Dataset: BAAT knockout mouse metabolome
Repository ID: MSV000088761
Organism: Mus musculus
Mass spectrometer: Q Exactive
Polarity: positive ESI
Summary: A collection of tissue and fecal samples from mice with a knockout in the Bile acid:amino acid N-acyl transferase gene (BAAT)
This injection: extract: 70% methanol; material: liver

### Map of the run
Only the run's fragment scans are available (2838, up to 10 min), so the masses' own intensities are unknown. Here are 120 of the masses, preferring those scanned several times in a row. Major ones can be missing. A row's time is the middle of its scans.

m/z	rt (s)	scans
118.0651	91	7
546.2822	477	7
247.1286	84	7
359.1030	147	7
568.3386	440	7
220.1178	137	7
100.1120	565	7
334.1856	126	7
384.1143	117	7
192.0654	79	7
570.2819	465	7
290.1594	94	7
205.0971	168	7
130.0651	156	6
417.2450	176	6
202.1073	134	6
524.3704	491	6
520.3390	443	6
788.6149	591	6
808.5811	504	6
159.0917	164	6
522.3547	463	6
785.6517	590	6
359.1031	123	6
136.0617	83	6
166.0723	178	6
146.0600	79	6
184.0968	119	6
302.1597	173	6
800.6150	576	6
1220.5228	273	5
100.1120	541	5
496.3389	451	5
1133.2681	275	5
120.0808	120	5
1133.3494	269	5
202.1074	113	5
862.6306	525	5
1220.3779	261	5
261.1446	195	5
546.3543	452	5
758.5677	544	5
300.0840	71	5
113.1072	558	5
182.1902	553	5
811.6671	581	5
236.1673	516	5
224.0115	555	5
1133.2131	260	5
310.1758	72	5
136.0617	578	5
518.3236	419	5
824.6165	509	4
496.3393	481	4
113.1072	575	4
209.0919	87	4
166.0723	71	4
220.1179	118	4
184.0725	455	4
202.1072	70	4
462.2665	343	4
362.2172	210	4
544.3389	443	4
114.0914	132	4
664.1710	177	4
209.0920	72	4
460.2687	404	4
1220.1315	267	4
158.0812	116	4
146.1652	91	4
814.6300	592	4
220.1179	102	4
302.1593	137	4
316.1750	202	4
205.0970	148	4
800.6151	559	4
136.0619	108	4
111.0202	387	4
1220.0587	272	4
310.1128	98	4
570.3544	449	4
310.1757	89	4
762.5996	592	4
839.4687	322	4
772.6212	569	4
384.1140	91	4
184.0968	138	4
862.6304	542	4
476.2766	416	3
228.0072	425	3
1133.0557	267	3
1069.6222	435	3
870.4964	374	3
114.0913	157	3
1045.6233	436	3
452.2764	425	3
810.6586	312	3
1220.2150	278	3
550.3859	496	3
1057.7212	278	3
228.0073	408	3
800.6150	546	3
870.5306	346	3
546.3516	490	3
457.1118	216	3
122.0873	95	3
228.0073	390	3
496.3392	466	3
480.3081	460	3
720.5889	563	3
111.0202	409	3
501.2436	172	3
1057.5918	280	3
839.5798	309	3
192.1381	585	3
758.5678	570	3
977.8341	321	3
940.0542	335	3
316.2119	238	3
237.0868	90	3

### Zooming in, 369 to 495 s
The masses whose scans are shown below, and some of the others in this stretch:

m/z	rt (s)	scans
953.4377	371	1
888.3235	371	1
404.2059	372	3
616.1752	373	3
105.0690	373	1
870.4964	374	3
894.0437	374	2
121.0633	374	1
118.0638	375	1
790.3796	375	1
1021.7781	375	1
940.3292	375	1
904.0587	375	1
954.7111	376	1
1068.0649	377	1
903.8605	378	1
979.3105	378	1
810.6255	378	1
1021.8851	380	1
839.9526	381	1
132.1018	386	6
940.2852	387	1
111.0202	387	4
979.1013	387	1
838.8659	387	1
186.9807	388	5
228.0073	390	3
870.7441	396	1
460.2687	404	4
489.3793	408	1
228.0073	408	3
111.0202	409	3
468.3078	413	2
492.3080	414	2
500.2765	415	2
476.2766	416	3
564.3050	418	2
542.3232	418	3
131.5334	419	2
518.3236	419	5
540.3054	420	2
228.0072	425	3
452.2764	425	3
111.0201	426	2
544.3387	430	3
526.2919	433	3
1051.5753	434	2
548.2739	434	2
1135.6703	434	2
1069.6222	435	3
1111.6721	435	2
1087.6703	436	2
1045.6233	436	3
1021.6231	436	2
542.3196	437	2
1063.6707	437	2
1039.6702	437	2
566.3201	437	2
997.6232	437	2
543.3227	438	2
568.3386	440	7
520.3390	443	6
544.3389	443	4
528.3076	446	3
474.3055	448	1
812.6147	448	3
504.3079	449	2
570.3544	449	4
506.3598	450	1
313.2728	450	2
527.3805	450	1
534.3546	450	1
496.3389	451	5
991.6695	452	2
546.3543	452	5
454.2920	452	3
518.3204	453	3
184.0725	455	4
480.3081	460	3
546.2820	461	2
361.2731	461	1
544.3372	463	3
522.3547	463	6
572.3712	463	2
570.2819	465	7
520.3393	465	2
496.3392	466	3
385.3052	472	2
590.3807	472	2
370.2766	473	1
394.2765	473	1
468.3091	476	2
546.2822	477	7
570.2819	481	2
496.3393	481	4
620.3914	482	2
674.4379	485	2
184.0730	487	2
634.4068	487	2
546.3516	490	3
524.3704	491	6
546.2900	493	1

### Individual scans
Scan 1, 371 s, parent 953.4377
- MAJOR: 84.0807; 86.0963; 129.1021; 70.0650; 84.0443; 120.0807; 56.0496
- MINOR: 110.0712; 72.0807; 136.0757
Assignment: Fragments with one fitting formula: 136.0757 C8H10NO+, 110.0712 C5H8N3+, 86.0963 C5H12N+, 84.0807 C5H10N+, 84.0443 C4H6NO+, 72.0807 C4H10N+, 70.0650 C4H8N+, 56.0496 C3H6N+. No confident formula. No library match.

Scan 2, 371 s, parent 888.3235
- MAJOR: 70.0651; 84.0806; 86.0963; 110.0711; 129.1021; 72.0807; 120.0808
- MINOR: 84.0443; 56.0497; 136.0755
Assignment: Fragments with one fitting formula: 136.0755 C8H10NO+, 110.0711 C5H8N3+, 86.0963 C5H12N+, 84.0806 C5H10N+, 84.0443 C4H6NO+, 72.0807 C4H10N+, 70.0651 C4H8N+, 56.0497 C3H6N+. No confident formula. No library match.

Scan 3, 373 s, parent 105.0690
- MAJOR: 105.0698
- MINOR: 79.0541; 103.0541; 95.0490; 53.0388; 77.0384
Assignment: Fragments with one fitting formula: 103.0541 C8H7+, 79.0541 C6H7+. No confident formula. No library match.

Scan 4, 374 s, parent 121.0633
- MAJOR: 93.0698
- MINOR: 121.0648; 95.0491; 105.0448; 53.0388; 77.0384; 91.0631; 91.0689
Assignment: Fragments with one fitting formula: 105.0448 C6H5N2+, 95.0491 C6H7O+, 93.0698 C7H9+. No confident formula. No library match.

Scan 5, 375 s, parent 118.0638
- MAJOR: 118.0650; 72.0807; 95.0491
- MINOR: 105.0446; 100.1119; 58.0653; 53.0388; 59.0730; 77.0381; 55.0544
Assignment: Fragments with one fitting formula: 77.0381 C6H5+, 55.0544 C4H7+, 53.0388 C4H5+. No confident formula. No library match.

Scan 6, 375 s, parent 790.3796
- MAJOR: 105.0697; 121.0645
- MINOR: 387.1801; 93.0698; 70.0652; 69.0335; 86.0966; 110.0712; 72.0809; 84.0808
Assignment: Best ion formula, uncertain: C44H56NO12+. This ion alone may not settle the call. Confidence 0.55.
Peaks: 387.1801 C22H27O6+ | 121.0645 C8H9O+ | 105.0697 C8H9+ | 93.0698 C7H9+ | 86.0966 C5H12N+ | 84.0808 C5H10N+ | 72.0809 C4H10N+ | 70.0652 C4H8N+ | 69.0335 C4H5O+

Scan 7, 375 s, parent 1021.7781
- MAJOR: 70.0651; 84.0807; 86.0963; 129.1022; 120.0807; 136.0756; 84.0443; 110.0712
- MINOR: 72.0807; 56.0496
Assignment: Fragments with one fitting formula: 136.0756 C8H10NO+, 110.0712 C5H8N3+, 86.0963 C5H12N+, 84.0807 C5H10N+, 84.0443 C4H6NO+, 72.0807 C4H10N+, 70.0651 C4H8N+, 56.0496 C3H6N+. No confident formula. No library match.

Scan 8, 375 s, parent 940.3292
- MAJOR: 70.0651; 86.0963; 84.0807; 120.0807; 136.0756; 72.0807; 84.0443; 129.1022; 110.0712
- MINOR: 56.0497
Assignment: Fragments with one fitting formula: 136.0756 C8H10NO+, 110.0712 C5H8N3+, 86.0963 C5H12N+, 84.0807 C5H10N+, 84.0443 C4H6NO+, 72.0807 C4H10N+, 70.0651 C4H8N+, 56.0497 C3H6N+. No confident formula. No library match.

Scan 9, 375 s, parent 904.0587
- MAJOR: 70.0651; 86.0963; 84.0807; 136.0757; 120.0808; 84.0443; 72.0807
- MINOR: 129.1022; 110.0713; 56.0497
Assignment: Fragments with one fitting formula: 136.0757 C8H10NO+, 110.0713 C5H8N3+, 86.0963 C5H12N+, 84.0807 C5H10N+, 84.0443 C4H6NO+, 72.0807 C4H10N+, 70.0651 C4H8N+, 56.0497 C3H6N+. No confident formula. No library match.

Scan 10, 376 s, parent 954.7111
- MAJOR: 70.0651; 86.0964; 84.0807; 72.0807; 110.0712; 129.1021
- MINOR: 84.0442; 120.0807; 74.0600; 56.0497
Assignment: Fragments with one fitting formula: 110.0712 C5H8N3+, 86.0964 C5H12N+, 84.0807 C5H10N+, 84.0442 C4H6NO+, 74.0600 C3H8NO+, 72.0807 C4H10N+, 70.0651 C4H8N+, 56.0497 C3H6N+. No confident formula. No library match.

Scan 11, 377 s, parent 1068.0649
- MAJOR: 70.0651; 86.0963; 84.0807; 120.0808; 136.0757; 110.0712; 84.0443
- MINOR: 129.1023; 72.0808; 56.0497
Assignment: Fragments with one fitting formula: 136.0757 C8H10NO+, 110.0712 C5H8N3+, 86.0963 C5H12N+, 84.0807 C5H10N+, 84.0443 C4H6NO+, 72.0808 C4H10N+, 70.0651 C4H8N+, 56.0497 C3H6N+. No confident formula. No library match.

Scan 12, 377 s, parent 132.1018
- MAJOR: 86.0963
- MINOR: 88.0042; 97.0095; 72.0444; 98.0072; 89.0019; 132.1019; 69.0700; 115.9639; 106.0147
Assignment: Tentatively Leucine, CC(C)CC(N)C(=O)O or a related isomer (C6H13NO2, [M+H]+). Confidence 0.68. Likely class: Carboxylic acids and derivatives.
Peaks: 132.1019 precursor | 86.0963 C5H12N+ loss of CH2O2 | 72.0444 C3H6NO+ loss of C3H8O

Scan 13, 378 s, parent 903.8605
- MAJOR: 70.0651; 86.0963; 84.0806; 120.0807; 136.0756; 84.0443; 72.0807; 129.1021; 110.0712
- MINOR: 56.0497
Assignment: Fragments with one fitting formula: 136.0756 C8H10NO+, 110.0712 C5H8N3+, 86.0963 C5H12N+, 84.0806 C5H10N+, 84.0443 C4H6NO+, 72.0807 C4H10N+, 70.0651 C4H8N+, 56.0497 C3H6N+. No confident formula. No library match.

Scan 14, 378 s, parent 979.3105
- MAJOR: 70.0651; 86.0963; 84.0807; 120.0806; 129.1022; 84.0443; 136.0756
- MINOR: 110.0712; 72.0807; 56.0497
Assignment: Fragments with one fitting formula: 136.0756 C8H10NO+, 110.0712 C5H8N3+, 86.0963 C5H12N+, 84.0807 C5H10N+, 84.0443 C4H6NO+, 72.0807 C4H10N+, 70.0651 C4H8N+, 56.0497 C3H6N+. No confident formula. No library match.

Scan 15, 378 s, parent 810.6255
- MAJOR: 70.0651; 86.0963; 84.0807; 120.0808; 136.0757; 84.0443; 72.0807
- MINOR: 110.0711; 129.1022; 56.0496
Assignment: Fragments with one fitting formula: 136.0757 C8H10NO+, 110.0711 C5H8N3+, 86.0963 C5H12N+, 84.0807 C5H10N+, 84.0443 C4H6NO+, 72.0807 C4H10N+, 70.0651 C4H8N+, 56.0496 C3H6N+. No confident formula. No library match.

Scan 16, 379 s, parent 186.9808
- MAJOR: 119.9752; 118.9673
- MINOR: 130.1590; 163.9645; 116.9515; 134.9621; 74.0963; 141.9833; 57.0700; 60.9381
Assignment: Reads as inorganic or metal-containing ion. Confidence 0.80.

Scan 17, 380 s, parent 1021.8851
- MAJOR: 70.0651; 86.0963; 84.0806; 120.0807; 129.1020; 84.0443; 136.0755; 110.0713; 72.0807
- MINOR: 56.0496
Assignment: Fragments with one fitting formula: 136.0755 C8H10NO+, 110.0713 C5H8N3+, 86.0963 C5H12N+, 84.0806 C5H10N+, 84.0443 C4H6NO+, 72.0807 C4H10N+, 70.0651 C4H8N+, 56.0496 C3H6N+. No confident formula. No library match.

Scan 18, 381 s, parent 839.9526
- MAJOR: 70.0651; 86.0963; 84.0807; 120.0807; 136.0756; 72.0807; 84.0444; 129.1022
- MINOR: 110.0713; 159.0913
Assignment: Fragments with one fitting formula: 159.0913 C10H11N2+, 136.0756 C8H10NO+, 110.0713 C5H8N3+, 86.0963 C5H12N+, 84.0807 C5H10N+, 84.0444 C4H6NO+, 72.0807 C4H10N+, 70.0651 C4H8N+. No confident formula. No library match.

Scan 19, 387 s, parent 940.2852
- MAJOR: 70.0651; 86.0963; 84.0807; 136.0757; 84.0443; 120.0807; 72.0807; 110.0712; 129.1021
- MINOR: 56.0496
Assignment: Fragments with one fitting formula: 136.0757 C8H10NO+, 110.0712 C5H8N3+, 86.0963 C5H12N+, 84.0807 C5H10N+, 84.0443 C4H6NO+, 72.0807 C4H10N+, 70.0651 C4H8N+, 56.0496 C3H6N+. No confident formula. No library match.

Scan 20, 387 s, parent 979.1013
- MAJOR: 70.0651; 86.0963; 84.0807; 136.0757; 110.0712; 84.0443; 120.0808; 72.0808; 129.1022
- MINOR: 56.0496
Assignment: Fragments with one fitting formula: 136.0757 C8H10NO+, 110.0712 C5H8N3+, 86.0963 C5H12N+, 84.0807 C5H10N+, 84.0443 C4H6NO+, 72.0808 C4H10N+, 70.0651 C4H8N+, 56.0496 C3H6N+. No confident formula. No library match.

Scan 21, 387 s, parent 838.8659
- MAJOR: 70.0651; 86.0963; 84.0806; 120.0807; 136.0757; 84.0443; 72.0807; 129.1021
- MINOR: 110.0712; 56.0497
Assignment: Fragments with one fitting formula: 136.0757 C8H10NO+, 110.0712 C5H8N3+, 86.0963 C5H12N+, 84.0806 C5H10N+, 84.0443 C4H6NO+, 72.0807 C4H10N+, 70.0651 C4H8N+, 56.0497 C3H6N+. No confident formula. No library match.

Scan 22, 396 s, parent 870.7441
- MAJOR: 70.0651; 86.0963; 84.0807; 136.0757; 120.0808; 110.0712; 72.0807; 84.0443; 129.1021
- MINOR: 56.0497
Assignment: Fragments with one fitting formula: 136.0757 C8H10NO+, 110.0712 C5H8N3+, 86.0963 C5H12N+, 84.0807 C5H10N+, 84.0443 C4H6NO+, 72.0807 C4H10N+, 70.0651 C4H8N+, 56.0497 C3H6N+. No confident formula. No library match.

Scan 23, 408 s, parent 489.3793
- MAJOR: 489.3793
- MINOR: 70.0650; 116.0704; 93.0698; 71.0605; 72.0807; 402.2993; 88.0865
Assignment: Best ion formula, uncertain: C28H49N4O3+. Confidence 0.87.
Peaks: 489.3793 precursor | 402.2993 C25H40NO3+ loss of C3H9N3 | 116.0704 C5H10NO2+ | 93.0698 C7H9+ | 88.0865 C3H10N3+ | 72.0807 C4H10N+ | 71.0605 C3H7N2+ | 70.0650 C4H8N+

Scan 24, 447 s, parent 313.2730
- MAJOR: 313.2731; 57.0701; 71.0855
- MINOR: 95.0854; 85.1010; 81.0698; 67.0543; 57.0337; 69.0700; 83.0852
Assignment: Composition C19H37O3+; not identified further. May be an in-source fragment. Confidence 1.00.
Peaks: 313.2731 precursor | 95.0854 C7H11+ | 85.1010 C6H13+ | 83.0852 C6H11+ | 81.0698 C6H9+ | 71.0855 C5H11+ | 69.0700 C5H9+ | 67.0543 C5H7+ | 57.0701 C4H9+ | 57.0337 C3H5O+

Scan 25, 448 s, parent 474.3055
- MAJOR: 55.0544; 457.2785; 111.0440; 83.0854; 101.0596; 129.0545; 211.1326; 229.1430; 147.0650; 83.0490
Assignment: C24H44NO8+; most likely C24H40O8 as [M+NH4]+. No structure assigned. Confidence 0.98.
Chance of each structure for C24H40O8 [M+NH4]+: 0.20 O=C1CCCCC(=O)OCCCCCCOC(=O)CCCCC(=O)OCCCCCCO1 (in silico) | 0.80 none of these
Peaks: 457.2785 C24H41O8+ loss of NH3 | 229.1430 C12H21O4+ | 211.1326 C12H19O3+ | 147.0650 C6H11O4+ | 129.0545 C6H9O3+ | 111.0440 C6H7O2+ | 101.0596 C5H9O2+ | 83.0854 C6H11+ | 83.0490 C5H7O+ | 55.0544 C4H7+

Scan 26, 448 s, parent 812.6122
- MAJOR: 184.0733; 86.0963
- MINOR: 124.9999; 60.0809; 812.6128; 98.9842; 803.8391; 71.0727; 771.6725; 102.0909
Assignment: PC 38:3, C46H86NO8P, [M+H]+; phosphatidylcholine by its class-specific fragments.
Peaks: 812.6128 precursor | 184.0733 C5H15NO4P+ | 124.9999 C2H6O4P+ | 86.0963 C5H12N+ | 60.0809 C3H10N+

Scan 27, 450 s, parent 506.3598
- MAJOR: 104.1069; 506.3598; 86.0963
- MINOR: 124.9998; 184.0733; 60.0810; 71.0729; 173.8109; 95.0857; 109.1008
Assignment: C26H53NO6P+; most likely C26H52NO6P as [M+H]+. No structure assigned. Confidence 0.93.
Peaks: 506.3598 precursor | 184.0733 C5H15NO4P+ | 124.9998 C2H6O4P+ | 104.1069 C5H14NO+ | 86.0963 C5H12N+ | 60.0810 C3H10N+

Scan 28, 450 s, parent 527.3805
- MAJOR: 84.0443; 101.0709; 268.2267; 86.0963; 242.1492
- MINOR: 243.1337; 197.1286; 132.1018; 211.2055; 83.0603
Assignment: C27H51N4O6+; most likely C27H50N4O6 as [M+H]+. No structure assigned. Confidence 0.98. Likely class: Carboxylic acids and derivatives.
Peaks: 268.2267 C16H30NO2+ | 243.1337 C11H19N2O4+ | 242.1492 C11H20N3O3+ | 211.2055 C14H27O+ | 197.1286 C10H17N2O2+ | 132.1018 C6H14NO2+ | 101.0709 C4H9N2O+ | 86.0963 C5H12N+ | 84.0443 C4H6NO+ | 83.0603 C4H7N2+

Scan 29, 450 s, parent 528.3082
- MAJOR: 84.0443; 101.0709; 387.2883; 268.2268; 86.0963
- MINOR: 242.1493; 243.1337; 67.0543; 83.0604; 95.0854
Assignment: [M+H]+ of LPE 22:5, C27H46NO7P (rule-based lipid annotation). The chain is known only by its carbons and double bonds.
Peaks: 387.2883 C25H39O3+ | 268.2268 C16H30NO2+ | 95.0854 C7H11+ | 84.0443 C4H6NO+ | 67.0543 C5H7+

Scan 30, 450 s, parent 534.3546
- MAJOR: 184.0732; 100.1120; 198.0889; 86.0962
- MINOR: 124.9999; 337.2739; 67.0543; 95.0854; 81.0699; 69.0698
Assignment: lysophosphatidylcholine; LPC 19:2; C27H52NO7P; [M+H]+. The chain is known only by its carbons and double bonds.
Peaks: 337.2739 C21H37O3+ | 198.0889 C6H17NO4P+ | 184.0732 C5H15NO4P+ | 124.9999 C2H6O4P+ | 100.1120 C6H14N+ | 95.0854 C7H11+ | 86.0962 C5H12N+ | 81.0699 C6H9+ | 69.0698 C5H9+ | 67.0543 C5H7+

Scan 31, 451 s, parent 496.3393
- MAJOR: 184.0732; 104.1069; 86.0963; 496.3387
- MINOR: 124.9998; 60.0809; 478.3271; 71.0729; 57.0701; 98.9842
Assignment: Fragments are those of a lysophosphatidylcholine. Mass fits LPC 16:0, C24H50NO7P, as [M+H]+. Branching and the place of the chain on the backbone are not determined.
Peaks: 496.3387 precursor | 478.3271 C24H49NO6P+ loss of H2O | 184.0732 C5H15NO4P+ | 124.9998 C2H6O4P+ | 104.1069 C5H14NO+ | 86.0963 C5H12N+ | 60.0809 C3H10N+

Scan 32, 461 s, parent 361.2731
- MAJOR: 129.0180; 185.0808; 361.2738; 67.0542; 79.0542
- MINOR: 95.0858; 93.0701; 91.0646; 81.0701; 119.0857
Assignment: Composition C23H37O3+; not identified further. May be an in-source fragment. Confidence 1.00.
Peaks: 361.2738 precursor | 119.0857 C9H11+ | 95.0858 C7H11+ | 93.0701 C7H9+ | 81.0701 C6H9+ | 79.0542 C6H7+ | 67.0542 C5H7+

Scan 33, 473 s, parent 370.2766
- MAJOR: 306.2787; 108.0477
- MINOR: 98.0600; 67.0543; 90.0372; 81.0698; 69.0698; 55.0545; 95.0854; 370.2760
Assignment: Best ion formula, uncertain: C21H40NO2S+. Confidence 0.65.
Chance of each structure for C21H39NO2S [M+H]+: 0.14 CCCCCC=CCC=CCCCCCCCC(=O)NCCS(C)=O (in silico) | 0.86 none of these
Peaks: 370.2760 precursor | 306.2787 C20H36NO+ loss of CH4OS | 108.0477 C3H10NOS+ | 98.0600 C5H8NO+ | 95.0854 C7H11+ | 90.0372 C3H8NS+ | 81.0698 C6H9+ | 69.0698 C5H9+ | 67.0543 C5H7+ | 55.0545 C4H7+

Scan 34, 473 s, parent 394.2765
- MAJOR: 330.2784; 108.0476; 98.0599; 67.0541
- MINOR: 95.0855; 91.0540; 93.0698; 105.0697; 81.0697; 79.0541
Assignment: Ranked ion formulas (unconfirmed): C23H40NO2S+, score 0.83. If right, neutral C23H39NO2S, [M+H]+. Under C23H40NO2S+: assigned product ions: 330.2784 C22H36NO+, 108.0476 C3H10NOS+, 105.0697 C8H9+, 98.0599 C5H8NO+, 95.0855 C7H11+, 93.0698 C7H9+, 91.0540 C7H7+, 81.0697 C6H9+, 79.0541 C6H7+, 67.0541 C5H7+. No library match.

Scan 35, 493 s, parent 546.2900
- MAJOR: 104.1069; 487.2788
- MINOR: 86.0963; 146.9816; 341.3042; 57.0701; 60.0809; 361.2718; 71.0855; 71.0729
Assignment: Fragments with one fitting formula: 104.1069 C5H14NO+, 86.0963 C5H12N+. No confident formula. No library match.

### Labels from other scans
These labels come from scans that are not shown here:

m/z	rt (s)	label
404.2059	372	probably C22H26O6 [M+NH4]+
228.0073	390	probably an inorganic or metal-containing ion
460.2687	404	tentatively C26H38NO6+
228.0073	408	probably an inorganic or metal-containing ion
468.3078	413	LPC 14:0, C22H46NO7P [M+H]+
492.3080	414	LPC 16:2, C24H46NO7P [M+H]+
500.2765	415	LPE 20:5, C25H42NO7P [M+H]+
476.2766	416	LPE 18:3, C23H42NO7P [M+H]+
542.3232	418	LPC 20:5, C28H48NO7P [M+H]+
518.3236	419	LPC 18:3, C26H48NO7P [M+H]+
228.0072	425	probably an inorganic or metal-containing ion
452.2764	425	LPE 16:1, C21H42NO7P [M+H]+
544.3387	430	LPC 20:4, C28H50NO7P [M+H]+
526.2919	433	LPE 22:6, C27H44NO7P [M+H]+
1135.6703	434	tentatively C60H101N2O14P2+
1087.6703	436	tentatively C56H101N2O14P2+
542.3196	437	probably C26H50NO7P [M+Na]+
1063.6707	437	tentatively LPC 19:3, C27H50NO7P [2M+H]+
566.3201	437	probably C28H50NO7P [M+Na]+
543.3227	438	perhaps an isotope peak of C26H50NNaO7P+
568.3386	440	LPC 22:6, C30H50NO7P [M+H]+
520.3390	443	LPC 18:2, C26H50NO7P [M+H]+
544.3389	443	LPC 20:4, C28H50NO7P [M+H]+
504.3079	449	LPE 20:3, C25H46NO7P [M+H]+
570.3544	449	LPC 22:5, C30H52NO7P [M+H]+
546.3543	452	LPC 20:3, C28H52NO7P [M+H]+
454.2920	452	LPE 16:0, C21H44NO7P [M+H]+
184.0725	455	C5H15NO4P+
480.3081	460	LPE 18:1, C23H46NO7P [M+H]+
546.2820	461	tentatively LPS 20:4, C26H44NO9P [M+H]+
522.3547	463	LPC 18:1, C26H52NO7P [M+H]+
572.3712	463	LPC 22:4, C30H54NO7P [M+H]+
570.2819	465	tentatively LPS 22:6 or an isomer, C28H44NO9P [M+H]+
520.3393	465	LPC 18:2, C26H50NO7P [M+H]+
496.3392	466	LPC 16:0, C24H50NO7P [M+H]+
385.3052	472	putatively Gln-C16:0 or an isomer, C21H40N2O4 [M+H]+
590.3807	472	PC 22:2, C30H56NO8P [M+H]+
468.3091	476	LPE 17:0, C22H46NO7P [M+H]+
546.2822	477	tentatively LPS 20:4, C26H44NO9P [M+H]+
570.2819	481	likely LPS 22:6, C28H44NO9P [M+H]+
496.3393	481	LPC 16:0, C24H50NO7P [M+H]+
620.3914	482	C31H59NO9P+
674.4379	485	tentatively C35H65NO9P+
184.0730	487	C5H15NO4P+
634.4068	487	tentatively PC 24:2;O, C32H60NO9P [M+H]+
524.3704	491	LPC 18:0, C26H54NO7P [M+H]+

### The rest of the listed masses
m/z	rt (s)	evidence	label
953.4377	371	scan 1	unassigned
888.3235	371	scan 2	unassigned
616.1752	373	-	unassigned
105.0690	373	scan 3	unassigned
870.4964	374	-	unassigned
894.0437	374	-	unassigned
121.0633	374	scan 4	unassigned
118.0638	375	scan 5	unassigned
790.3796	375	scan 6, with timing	probably [2M+NH4]+ of the molecule that gives 404.2059 (C22H26O6)
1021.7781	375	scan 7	unassigned
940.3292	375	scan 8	unassigned
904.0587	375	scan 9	unassigned
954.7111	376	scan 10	unassigned
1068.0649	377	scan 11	unassigned
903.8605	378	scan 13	unassigned
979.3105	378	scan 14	unassigned
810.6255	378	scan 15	unassigned
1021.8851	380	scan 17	unassigned
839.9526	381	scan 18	unassigned
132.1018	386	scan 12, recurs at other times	tentatively Leucine or an isomer, C6H13NO2 [M+H]+ (perhaps background, or a peak's tail)
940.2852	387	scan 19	unassigned
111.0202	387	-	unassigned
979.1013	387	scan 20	unassigned
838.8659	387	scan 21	unassigned
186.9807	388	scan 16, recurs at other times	probably an inorganic or metal-containing ion (perhaps background, or a peak's tail)
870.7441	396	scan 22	unassigned
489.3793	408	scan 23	tentatively C28H49N4O3+
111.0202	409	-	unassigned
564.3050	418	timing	probably [M+Na]+ of the molecule that gives 542.3232 (LPC 20:5)
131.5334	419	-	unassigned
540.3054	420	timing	probably [M+Na]+ of the molecule that gives 518.3236 (LPC 18:3)
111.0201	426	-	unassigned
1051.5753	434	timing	probably [2M+H]+ of the molecule that gives 526.2919 (LPE 22:6)
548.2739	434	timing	probably [M+Na]+ of the molecule that gives 526.2919 (LPE 22:6)
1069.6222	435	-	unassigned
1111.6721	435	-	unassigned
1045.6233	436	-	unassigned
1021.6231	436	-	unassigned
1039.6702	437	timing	probably [2M+H]+ of the molecule that gives 542.3196 (C26H50NO7P)
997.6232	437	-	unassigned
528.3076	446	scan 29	LPE 22:5, C27H46NO7P [M+H]+
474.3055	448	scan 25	probably C24H40O8 [M+NH4]+
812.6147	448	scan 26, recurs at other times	PC 38:3, C46H86NO8P [M+H]+ (perhaps background, or a peak's tail)
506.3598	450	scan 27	probably C26H52NO6P [M+H]+
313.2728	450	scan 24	C19H37O3+
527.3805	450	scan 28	probably C27H50N4O6 [M+H]+
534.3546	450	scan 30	LPC 19:2, C27H52NO7P [M+H]+
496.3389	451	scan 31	LPC 16:0, C24H50NO7P [M+H]+
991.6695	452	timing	probably [2M+H]+ of the molecule that gives 496.3389 (LPC 16:0)
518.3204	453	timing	probably [M+Na]+ of the molecule that gives 496.3389 (LPC 16:0)
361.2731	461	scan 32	C23H37O3+
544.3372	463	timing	probably [M+Na]+ of the molecule that gives 522.3547 (LPC 18:1)
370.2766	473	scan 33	tentatively C21H40NO2S+
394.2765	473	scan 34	unassigned
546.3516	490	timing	probably [M+Na]+ of the molecule that gives 524.3704 (LPC 18:0)
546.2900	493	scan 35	unassigned

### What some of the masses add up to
- At 372 s, 2 masses probably come from one molecule, C22H26O6: 404.2059 [M+NH4]+ and 790.3796 [2M+NH4]+.
- At 418 s, 2 masses probably come from one molecule, LPC 20:5 (C28H48NO7P): 542.3232 [M+H]+ and 564.3050 [M+Na]+.
- At 419 s, 2 masses probably come from one molecule, LPC 18:3 (C26H48NO7P): 518.3236 [M+H]+ and 540.3054 [M+Na]+.
- At 433 s, 3 masses probably come from one molecule, LPE 22:6 (C27H44NO7P): 526.2919 [M+H]+, 548.2739 [M+Na]+ and 1051.5753 [2M+H]+.
- At 437 s, 2 masses probably come from one molecule, C26H50NO7P: 542.3196 [M+Na]+ and 1039.6702 [2M+H]+.
- At 451 s, 3 masses probably come from one molecule, LPC 16:0 (C24H50NO7P): 496.3389 [M+H]+, 518.3204 [M+Na]+ and 991.6695 [2M+H]+.
- At 463 s, 2 masses probably come from one molecule, LPC 18:1 (C26H52NO7P): 522.3547 [M+H]+ and 544.3372 [M+Na]+.
- At 491 s, 2 masses probably come from one molecule, LPC 18:0 (C26H54NO7P): 524.3704 [M+H]+ and 546.3516 [M+Na]+.